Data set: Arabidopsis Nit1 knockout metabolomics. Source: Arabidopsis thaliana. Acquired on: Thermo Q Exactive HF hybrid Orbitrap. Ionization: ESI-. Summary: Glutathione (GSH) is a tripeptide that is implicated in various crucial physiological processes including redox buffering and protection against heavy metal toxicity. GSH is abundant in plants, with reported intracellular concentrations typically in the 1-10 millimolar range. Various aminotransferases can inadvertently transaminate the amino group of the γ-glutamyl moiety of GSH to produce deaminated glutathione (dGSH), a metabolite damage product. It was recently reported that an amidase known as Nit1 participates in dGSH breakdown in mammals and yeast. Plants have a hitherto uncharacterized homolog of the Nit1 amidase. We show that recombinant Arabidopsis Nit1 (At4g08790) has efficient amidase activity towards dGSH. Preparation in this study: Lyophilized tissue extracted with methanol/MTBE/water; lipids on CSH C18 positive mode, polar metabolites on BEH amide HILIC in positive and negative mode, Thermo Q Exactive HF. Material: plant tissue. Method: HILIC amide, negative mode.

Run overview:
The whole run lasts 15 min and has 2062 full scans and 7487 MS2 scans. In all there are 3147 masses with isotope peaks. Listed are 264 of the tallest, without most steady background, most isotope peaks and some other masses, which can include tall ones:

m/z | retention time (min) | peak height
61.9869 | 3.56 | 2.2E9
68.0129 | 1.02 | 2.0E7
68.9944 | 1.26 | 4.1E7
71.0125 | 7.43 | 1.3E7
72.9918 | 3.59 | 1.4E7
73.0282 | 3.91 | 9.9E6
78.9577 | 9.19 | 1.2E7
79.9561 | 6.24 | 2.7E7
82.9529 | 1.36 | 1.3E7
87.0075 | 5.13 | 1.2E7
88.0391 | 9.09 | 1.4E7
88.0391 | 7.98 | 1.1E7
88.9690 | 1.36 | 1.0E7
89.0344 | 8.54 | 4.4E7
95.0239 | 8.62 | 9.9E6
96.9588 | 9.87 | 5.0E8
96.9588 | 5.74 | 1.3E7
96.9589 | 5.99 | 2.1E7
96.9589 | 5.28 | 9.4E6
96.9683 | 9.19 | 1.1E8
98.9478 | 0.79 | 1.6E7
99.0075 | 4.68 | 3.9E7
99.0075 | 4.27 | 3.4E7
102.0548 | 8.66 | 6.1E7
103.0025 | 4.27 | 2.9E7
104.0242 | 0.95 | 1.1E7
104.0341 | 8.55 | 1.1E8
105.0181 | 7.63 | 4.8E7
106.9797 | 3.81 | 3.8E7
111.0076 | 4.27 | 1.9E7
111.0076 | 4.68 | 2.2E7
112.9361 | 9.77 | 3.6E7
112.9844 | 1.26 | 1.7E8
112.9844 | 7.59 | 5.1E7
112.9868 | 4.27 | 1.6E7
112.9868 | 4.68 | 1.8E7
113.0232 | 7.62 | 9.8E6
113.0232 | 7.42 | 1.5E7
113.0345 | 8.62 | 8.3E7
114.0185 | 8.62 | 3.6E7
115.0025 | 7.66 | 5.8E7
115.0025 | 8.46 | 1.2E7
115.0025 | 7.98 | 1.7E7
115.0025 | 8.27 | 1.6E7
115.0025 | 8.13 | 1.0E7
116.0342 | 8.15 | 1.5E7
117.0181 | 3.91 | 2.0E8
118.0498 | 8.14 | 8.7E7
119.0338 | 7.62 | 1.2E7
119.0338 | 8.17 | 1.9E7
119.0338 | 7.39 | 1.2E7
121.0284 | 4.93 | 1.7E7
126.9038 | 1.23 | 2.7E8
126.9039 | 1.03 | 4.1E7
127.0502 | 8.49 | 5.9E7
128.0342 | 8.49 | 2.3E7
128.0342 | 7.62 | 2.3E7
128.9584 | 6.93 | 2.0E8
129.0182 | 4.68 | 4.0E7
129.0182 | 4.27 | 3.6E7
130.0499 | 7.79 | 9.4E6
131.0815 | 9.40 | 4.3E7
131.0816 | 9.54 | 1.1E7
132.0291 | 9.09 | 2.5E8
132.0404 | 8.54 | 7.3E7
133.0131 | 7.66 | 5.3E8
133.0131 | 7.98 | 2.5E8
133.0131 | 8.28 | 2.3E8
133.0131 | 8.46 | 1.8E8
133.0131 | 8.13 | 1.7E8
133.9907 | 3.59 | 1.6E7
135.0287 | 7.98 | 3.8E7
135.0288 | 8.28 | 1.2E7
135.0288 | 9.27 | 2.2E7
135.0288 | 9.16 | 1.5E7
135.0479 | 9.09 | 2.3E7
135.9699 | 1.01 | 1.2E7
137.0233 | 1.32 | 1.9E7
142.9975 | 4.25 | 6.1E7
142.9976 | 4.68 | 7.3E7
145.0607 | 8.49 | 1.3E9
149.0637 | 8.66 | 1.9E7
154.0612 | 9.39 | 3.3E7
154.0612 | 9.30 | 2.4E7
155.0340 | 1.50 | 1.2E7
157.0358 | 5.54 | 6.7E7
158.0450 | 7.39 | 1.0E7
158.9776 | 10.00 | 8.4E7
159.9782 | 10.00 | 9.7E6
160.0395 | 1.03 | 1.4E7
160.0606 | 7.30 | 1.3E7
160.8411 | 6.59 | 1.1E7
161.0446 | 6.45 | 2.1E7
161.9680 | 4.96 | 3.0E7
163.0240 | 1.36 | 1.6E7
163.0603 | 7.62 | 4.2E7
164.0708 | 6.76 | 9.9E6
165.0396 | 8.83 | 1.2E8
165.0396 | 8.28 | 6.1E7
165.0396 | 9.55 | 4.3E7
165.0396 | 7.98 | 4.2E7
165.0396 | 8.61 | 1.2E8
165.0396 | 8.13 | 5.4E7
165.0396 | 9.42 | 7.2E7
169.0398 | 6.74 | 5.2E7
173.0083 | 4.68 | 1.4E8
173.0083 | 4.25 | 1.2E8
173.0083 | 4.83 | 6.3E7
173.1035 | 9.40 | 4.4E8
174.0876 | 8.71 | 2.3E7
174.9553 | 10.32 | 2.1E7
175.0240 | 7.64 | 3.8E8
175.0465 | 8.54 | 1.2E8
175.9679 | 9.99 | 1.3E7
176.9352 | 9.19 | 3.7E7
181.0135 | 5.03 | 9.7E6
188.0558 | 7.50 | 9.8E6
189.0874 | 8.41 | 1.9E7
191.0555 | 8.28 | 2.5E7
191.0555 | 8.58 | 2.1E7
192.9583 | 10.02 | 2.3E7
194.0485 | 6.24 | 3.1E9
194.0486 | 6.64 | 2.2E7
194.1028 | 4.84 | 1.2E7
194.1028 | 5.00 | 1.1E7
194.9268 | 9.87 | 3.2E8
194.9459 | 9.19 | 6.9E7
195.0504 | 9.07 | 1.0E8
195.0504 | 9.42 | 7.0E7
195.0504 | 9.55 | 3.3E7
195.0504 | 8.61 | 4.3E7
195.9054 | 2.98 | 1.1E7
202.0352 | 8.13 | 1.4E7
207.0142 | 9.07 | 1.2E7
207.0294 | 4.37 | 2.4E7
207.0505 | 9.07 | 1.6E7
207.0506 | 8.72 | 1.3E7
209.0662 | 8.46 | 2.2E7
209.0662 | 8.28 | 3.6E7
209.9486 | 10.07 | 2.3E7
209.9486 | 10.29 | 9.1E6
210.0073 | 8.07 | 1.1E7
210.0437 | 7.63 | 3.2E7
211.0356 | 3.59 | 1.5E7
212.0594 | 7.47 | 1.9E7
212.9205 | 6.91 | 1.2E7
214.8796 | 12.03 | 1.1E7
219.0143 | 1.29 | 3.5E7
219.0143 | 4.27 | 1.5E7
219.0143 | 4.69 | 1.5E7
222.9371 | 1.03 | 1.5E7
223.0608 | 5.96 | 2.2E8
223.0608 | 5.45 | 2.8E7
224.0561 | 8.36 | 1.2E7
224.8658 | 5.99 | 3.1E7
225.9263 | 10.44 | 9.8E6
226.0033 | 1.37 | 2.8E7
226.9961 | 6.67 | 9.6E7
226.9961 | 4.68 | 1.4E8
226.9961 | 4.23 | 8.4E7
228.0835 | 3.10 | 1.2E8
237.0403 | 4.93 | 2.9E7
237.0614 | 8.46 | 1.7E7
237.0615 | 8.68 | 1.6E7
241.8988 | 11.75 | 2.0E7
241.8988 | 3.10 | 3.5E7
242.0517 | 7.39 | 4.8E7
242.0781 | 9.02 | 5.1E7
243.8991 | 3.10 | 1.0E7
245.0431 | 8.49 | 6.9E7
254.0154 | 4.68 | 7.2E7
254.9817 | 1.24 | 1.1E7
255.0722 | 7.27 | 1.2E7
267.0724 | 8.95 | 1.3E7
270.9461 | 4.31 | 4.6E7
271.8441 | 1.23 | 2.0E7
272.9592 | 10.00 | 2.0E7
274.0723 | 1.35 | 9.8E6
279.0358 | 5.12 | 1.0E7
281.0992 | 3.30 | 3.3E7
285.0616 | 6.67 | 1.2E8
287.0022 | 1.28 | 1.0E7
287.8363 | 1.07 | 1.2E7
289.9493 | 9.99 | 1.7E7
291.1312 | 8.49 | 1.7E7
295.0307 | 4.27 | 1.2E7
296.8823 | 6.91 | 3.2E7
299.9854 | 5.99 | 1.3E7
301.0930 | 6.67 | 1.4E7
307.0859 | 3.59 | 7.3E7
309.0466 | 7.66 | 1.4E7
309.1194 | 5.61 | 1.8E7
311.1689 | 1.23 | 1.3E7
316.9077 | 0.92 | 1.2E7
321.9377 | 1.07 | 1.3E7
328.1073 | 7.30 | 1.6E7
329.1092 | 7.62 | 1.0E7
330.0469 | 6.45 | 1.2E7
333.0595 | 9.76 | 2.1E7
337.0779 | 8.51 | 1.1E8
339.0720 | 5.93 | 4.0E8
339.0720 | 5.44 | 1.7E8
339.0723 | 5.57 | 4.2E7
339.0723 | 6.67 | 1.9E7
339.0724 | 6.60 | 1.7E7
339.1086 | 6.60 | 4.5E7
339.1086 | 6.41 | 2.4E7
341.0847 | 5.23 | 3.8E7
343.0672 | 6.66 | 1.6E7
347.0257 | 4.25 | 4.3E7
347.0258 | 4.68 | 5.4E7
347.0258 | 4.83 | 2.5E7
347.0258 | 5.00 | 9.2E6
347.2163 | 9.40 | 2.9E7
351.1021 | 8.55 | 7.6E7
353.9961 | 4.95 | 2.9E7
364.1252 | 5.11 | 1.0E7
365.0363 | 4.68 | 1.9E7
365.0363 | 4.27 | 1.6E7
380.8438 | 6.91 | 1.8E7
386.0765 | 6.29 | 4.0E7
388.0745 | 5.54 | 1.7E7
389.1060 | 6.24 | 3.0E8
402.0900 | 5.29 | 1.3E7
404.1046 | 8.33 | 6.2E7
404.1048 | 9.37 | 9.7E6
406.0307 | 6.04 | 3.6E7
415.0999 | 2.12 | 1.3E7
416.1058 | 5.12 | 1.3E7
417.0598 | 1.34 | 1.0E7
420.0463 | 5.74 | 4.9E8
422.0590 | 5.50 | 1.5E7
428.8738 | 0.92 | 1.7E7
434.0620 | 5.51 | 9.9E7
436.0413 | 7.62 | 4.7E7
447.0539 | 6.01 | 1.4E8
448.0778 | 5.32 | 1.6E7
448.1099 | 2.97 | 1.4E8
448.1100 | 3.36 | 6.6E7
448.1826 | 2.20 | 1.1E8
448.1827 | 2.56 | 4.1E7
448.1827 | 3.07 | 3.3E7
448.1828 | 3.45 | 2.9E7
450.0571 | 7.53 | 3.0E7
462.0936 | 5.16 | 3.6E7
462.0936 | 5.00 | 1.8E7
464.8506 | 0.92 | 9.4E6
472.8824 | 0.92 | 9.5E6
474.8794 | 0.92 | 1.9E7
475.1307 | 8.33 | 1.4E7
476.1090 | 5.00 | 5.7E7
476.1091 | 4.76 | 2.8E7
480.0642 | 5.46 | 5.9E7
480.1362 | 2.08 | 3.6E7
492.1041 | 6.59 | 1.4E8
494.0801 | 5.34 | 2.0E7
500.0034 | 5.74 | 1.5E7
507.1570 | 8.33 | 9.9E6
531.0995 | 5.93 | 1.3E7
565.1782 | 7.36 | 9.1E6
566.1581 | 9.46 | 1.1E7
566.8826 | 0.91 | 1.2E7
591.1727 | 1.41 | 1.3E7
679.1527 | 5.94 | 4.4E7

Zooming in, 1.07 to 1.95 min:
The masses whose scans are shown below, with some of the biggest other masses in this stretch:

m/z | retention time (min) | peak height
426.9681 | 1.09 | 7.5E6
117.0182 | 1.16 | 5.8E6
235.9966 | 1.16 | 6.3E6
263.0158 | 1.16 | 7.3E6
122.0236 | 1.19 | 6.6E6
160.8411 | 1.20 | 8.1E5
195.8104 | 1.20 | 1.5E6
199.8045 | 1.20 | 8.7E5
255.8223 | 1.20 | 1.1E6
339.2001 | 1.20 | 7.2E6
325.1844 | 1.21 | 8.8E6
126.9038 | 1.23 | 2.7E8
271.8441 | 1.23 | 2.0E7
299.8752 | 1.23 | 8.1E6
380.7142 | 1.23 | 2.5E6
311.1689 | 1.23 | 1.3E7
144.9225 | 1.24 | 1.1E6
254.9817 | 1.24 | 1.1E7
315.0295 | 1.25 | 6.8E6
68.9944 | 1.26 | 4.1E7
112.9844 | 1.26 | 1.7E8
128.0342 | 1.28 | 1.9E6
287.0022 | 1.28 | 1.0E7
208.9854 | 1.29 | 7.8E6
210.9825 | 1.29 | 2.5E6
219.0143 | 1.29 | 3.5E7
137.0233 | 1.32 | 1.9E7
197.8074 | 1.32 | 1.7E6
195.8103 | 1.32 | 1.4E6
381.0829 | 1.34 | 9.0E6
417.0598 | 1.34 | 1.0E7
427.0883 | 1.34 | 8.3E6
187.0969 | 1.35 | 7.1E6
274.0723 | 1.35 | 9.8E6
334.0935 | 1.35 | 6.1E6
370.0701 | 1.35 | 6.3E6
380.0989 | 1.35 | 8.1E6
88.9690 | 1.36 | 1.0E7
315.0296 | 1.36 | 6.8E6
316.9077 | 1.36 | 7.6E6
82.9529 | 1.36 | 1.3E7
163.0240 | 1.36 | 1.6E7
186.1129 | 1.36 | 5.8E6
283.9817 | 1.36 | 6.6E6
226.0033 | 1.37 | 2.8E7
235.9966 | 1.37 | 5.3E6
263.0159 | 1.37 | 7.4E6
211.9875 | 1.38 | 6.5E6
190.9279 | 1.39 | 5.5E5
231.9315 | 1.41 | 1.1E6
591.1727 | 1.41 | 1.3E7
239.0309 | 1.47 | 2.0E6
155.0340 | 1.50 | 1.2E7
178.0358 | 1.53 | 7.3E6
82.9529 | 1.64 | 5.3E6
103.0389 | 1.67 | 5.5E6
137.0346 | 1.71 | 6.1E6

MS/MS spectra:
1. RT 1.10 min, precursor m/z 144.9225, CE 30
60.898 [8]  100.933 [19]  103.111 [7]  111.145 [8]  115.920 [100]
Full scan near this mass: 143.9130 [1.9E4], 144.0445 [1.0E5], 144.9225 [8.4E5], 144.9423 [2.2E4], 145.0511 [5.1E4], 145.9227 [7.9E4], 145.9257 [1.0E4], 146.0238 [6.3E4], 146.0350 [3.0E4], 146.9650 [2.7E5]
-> Reads as inorganic or metal-containing ion.

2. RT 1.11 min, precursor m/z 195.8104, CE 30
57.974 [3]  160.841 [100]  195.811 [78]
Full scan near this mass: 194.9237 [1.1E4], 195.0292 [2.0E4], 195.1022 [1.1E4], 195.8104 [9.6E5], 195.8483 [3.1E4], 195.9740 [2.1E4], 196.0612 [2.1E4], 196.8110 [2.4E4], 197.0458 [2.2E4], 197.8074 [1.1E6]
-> Reads as inorganic or metal-containing ion. A better scan would help confirm this.

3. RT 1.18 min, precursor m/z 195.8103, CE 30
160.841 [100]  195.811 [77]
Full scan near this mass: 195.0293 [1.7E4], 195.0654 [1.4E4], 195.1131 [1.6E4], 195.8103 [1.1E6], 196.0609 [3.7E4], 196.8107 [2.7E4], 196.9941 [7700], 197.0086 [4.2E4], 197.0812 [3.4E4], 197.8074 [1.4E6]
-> Reads as inorganic or metal-containing ion.

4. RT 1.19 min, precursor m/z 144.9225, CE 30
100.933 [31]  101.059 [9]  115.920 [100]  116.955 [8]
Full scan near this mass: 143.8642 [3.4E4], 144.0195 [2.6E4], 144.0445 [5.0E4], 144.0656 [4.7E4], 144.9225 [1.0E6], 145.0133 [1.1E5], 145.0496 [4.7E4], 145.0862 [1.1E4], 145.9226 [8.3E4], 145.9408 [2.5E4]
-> Reads as inorganic or metal-containing ion.

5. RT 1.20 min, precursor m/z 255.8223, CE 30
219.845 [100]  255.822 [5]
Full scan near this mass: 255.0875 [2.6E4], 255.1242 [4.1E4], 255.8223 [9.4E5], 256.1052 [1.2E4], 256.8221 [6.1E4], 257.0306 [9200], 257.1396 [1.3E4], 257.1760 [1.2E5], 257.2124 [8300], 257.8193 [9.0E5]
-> Reads as inorganic or metal-containing ion. A better scan would help confirm this.

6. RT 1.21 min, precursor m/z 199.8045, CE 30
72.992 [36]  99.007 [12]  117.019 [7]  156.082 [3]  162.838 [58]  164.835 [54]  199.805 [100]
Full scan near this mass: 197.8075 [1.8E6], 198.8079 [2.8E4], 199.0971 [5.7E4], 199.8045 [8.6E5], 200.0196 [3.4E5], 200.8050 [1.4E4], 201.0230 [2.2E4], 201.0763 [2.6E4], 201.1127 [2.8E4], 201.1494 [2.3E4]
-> Reads as inorganic or metal-containing ion. A better scan would help confirm this.

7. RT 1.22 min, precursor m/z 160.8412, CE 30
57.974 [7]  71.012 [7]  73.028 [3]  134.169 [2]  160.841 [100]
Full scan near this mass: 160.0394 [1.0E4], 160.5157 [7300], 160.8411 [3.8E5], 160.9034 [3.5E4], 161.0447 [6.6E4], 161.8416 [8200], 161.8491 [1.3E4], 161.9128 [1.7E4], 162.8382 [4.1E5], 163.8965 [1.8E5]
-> Reads as inorganic or metal-containing ion. A better scan would help confirm this.

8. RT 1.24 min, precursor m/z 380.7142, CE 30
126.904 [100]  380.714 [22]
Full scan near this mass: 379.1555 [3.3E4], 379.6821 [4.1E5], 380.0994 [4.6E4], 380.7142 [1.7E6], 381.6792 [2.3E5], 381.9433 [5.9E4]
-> Reads as inorganic or metal-containing ion.

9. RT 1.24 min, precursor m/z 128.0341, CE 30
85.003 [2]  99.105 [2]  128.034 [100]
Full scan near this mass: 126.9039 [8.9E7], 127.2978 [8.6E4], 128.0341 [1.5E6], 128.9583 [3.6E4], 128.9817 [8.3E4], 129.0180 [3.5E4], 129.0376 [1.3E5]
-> Tentative composition C5H6NO3-. A better scan would help confirm this.

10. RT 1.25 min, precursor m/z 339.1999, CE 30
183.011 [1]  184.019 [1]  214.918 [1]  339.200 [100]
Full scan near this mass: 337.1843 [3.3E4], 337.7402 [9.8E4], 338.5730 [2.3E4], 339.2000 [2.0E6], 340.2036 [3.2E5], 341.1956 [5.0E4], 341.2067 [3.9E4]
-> Tentative composition C19H31O3S-.
Peak assignments:
183.011 = C8H7O3S-
339.200 = C19H31O3S- (precursor)

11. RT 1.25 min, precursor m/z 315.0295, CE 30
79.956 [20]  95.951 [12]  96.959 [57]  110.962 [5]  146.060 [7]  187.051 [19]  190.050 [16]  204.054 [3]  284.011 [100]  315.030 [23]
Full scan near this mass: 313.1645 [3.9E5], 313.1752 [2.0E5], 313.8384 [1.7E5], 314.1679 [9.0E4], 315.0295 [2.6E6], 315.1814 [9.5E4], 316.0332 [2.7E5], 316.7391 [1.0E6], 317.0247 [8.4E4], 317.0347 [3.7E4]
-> Tentative composition C11H11N2O7S-.
Peak assignments:
96.959 = HO4S-
146.060 = C9H8NO-
187.051 = C10H7N2O2-
190.050 = C10H8NO3-
315.030 = C11H11N2O7S- (precursor)

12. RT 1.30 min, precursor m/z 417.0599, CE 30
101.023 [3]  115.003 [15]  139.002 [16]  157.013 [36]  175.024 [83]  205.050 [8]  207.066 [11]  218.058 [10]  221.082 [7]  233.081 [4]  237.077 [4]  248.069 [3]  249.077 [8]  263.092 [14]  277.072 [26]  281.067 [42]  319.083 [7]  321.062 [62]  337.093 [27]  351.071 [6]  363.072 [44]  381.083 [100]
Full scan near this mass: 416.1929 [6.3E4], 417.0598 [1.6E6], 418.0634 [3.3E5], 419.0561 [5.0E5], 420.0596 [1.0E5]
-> Composition C17H18ClO10-; not identified further. Another ion of the same compound would help confirm this.

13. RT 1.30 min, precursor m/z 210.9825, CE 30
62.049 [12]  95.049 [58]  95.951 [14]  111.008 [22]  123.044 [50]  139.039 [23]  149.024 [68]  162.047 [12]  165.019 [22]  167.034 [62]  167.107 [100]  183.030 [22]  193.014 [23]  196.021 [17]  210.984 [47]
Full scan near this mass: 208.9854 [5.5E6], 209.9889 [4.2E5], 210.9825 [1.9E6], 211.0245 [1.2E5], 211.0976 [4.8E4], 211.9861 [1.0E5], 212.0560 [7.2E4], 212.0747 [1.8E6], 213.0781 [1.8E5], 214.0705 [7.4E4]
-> Composition C6H6ClO6-; not identified further. The selected precursor is its M+2 isotope peak.

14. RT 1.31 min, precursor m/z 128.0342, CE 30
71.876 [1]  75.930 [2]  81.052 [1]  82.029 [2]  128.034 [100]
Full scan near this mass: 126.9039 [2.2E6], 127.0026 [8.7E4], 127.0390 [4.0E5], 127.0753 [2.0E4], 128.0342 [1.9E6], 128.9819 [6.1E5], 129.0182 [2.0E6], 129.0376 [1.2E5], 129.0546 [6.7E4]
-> Tentative composition C5H6NO3-.

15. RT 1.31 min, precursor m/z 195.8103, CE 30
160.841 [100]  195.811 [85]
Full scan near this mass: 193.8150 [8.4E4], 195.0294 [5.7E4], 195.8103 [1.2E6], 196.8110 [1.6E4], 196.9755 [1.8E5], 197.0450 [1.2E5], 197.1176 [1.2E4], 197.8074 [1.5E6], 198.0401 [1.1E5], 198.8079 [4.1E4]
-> Reads as inorganic or metal-containing ion.

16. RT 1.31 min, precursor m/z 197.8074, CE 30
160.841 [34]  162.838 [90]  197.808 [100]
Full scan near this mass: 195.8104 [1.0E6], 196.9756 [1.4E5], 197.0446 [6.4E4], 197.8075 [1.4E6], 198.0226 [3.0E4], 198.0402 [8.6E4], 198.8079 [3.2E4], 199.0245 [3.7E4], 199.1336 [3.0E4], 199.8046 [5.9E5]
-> Reads as inorganic or metal-containing ion. A better scan would help confirm this.

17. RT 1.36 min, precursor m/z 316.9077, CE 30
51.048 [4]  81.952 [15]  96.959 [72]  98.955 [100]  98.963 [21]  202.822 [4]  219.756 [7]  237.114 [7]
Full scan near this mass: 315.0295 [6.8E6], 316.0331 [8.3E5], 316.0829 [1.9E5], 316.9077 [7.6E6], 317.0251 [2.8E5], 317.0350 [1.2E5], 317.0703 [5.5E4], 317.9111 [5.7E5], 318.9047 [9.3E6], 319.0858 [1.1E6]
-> Reads as inorganic or metal-containing ion.

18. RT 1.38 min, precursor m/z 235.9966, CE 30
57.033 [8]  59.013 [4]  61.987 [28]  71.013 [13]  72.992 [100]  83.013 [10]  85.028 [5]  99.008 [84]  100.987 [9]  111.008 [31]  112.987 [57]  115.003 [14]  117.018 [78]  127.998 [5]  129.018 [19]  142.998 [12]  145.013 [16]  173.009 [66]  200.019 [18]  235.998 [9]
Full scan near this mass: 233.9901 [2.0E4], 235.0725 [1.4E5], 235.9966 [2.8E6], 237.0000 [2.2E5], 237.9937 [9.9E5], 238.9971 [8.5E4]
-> Tentative composition C7H7ClNO6-.
Peak assignments:
57.033 = C3H5O-
59.013 = C2H3O2-
71.013 = C3H3O2-
72.992 = C2HO3-
83.013 = C4H3O2-
85.028 = C4H5O2-
99.008 = C4H3O3-
100.987 = C3HO4-
111.008 = C5H3O3-
112.987 = C4HO4-
115.003 = C4H3O4-
117.018 = C4H5O4-
127.998 = C4H2NO4-
129.018 = C5H5O4-
142.998 = C5H3O5- loss of C2H4ClNO
145.013 = C5H5O5- loss of C2H2ClNO
173.009 = C6H5O6- loss of CH2ClN
200.019 = C7H6NO6- loss of HCl

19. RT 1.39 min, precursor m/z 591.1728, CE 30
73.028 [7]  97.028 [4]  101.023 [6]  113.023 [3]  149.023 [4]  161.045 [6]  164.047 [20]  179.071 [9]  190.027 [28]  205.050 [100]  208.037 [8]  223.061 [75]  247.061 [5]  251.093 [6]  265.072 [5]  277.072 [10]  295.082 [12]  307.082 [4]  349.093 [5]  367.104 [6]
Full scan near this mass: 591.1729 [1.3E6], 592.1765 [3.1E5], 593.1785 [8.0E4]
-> [M-H]- of C28H32O14; probably Disinapoyl Hexoside, COc1cc(C=CC(=O)OC2OC(CO)C(O)C(O)C2OC(=O)C=Cc2cc(OC)c(O)c(OC)c2)cc(OC)c1O or a near isomer. Likely class: Cinnamic acids and derivatives.
Peak assignments:
73.028 = C3H5O2-
97.028 = C5H5O2-
101.023 = C4H5O3-
149.023 = C8H5O3-
161.045 = C6H9O5-
179.071 = C10H11O3-
205.050 = C11H9O4-
223.061 = C11H11O5-
349.093 = C10H21O13-
Possible structures for C28H32O14 [M-H]- (probability):
Disinapoyl Hexoside, COc1cc(C=CC(=O)OC2OC(CO)C(O)C(O)C2OC(=O)C=Cc2cc(OC)c(O)c(OC)c2)cc(OC)c1O: 26%
not listed: 74%

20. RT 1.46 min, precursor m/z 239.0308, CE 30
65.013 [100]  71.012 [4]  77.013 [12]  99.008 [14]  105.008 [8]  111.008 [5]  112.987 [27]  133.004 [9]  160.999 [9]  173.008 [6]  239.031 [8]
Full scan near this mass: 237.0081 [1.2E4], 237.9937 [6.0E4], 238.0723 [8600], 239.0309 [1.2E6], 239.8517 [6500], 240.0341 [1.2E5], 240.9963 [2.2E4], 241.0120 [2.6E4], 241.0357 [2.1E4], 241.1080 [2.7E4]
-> Likely formula C9H8N2O6 ([M-H]-, ion C9H7N2O6-).
Peak assignments:
65.013 = C3HN2-
77.013 = C4HN2-
99.008 = C4H3O3-
111.008 = C5H3O3-
112.987 = C4HO4-
173.008 = C6H5O6- loss of C3H2N2
239.031 = C9H7N2O6- (precursor)

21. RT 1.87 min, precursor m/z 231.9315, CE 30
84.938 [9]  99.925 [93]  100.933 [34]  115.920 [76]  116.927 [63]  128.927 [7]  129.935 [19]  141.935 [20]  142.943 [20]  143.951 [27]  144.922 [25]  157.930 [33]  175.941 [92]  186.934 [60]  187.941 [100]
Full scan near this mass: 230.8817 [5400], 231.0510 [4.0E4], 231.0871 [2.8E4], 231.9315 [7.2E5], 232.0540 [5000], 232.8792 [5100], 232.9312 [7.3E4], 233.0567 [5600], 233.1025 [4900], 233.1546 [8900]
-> Reads as inorganic or metal-containing ion.

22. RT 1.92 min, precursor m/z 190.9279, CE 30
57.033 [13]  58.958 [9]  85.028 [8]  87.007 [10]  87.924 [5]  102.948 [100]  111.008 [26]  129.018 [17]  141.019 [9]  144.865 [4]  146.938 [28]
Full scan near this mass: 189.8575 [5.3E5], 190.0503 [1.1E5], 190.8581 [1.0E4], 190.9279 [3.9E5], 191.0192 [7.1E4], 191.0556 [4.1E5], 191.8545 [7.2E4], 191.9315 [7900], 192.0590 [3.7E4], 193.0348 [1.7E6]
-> Reads as inorganic or metal-containing ion. The spectrum may be mixed.

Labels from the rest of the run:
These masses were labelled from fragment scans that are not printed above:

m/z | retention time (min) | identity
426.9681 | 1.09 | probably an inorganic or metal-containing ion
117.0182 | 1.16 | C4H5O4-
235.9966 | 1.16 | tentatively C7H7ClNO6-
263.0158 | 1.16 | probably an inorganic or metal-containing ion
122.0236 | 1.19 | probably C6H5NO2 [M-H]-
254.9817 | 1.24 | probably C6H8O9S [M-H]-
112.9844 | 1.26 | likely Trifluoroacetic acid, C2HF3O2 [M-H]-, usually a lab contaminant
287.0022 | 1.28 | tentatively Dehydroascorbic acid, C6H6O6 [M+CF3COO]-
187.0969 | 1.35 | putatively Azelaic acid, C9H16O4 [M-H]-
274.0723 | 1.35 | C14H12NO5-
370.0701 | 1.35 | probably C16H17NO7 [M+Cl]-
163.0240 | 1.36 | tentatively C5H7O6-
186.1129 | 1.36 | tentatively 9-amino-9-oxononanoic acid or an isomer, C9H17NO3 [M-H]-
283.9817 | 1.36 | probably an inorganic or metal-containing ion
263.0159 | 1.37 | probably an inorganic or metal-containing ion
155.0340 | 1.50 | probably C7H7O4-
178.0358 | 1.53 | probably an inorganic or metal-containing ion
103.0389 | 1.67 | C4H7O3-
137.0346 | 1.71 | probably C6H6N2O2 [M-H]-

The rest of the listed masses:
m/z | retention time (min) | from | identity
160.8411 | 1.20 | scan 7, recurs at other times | probably an inorganic or metal-containing ion (perhaps background, or a peak's tail)
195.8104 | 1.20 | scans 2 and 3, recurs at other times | probably an inorganic or metal-containing ion (perhaps background, or a peak's tail)
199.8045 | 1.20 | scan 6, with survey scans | probably an isotope peak of 197.8074
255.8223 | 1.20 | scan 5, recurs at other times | probably an inorganic or metal-containing ion (perhaps background, or a peak's tail)
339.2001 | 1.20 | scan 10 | tentatively C19H31O3S-
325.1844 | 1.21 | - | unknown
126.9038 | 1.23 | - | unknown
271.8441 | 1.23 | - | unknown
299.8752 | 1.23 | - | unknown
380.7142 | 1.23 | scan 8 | probably an inorganic or metal-containing ion
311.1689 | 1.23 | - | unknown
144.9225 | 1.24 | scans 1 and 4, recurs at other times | probably an inorganic or metal-containing ion (perhaps background, or a peak's tail)
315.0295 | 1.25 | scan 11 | tentatively C11H11N2O7S-
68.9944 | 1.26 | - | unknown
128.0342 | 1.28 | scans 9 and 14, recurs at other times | tentatively C5H6NO3- (perhaps background, or a peak's tail)
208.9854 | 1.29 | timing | probably [M+Cl]- of the molecule that gives 287.0022 (tentatively Dehydroascorbic acid)
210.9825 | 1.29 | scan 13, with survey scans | probably an isotope peak of 208.9854
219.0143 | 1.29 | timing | probably [M+HCOO]- of the molecule that gives 287.0022 (tentatively Dehydroascorbic acid)
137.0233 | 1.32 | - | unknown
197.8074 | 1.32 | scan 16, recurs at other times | probably an inorganic or metal-containing ion (perhaps background, or a peak's tail)
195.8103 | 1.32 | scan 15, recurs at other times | probably an inorganic or metal-containing ion (perhaps background, or a peak's tail)
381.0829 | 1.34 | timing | probably [M-H]- of the molecule that gives 417.0598 (C17H18O10)
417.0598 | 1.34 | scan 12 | probably C17H18ClO10-, which with 381.0829 and 427.0883 fits [M+Cl]- of C17H18O10
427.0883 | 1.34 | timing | probably [M+HCOO]- of the molecule that gives 417.0598 (C17H18O10)
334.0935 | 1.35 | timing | probably [M-H]- of the molecule that gives 370.0701 (C16H17NO7)
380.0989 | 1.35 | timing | probably [M+HCOO]- of the molecule that gives 370.0701 (C16H17NO7)
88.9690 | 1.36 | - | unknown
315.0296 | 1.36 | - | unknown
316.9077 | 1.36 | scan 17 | probably an inorganic or metal-containing ion
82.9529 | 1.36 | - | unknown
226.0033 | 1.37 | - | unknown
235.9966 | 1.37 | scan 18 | tentatively C7H7ClNO6-
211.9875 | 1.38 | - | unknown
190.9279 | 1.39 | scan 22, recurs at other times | probably an inorganic or metal-containing ion (perhaps background, or a peak's tail)
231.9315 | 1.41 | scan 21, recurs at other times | probably an inorganic or metal-containing ion (perhaps background, or a peak's tail)
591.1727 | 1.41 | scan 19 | likely Disinapoyl Hexoside or an isomer, C28H32O14 [M-H]-
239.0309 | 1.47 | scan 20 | probably C9H8N2O6 [M-H]-
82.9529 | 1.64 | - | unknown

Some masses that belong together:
- At 1.28 min, 3 masses probably come from one molecule, tentatively Dehydroascorbic acid (C6H6O6): 287.0022 [M+CF3COO]-, 219.0143 [M+HCOO]- and 208.9854 [M+Cl]-.
- At 1.34 min, 3 masses probably come from one molecule, C17H18O10: 417.0598 [M+Cl]-, 381.0829 [M-H]- and 427.0883 [M+HCOO]-.
- At 1.35 min, 3 masses probably come from one molecule, C16H17NO7: 370.0701 [M+Cl]-, 334.0935 [M-H]- and 380.0989 [M+HCOO]-.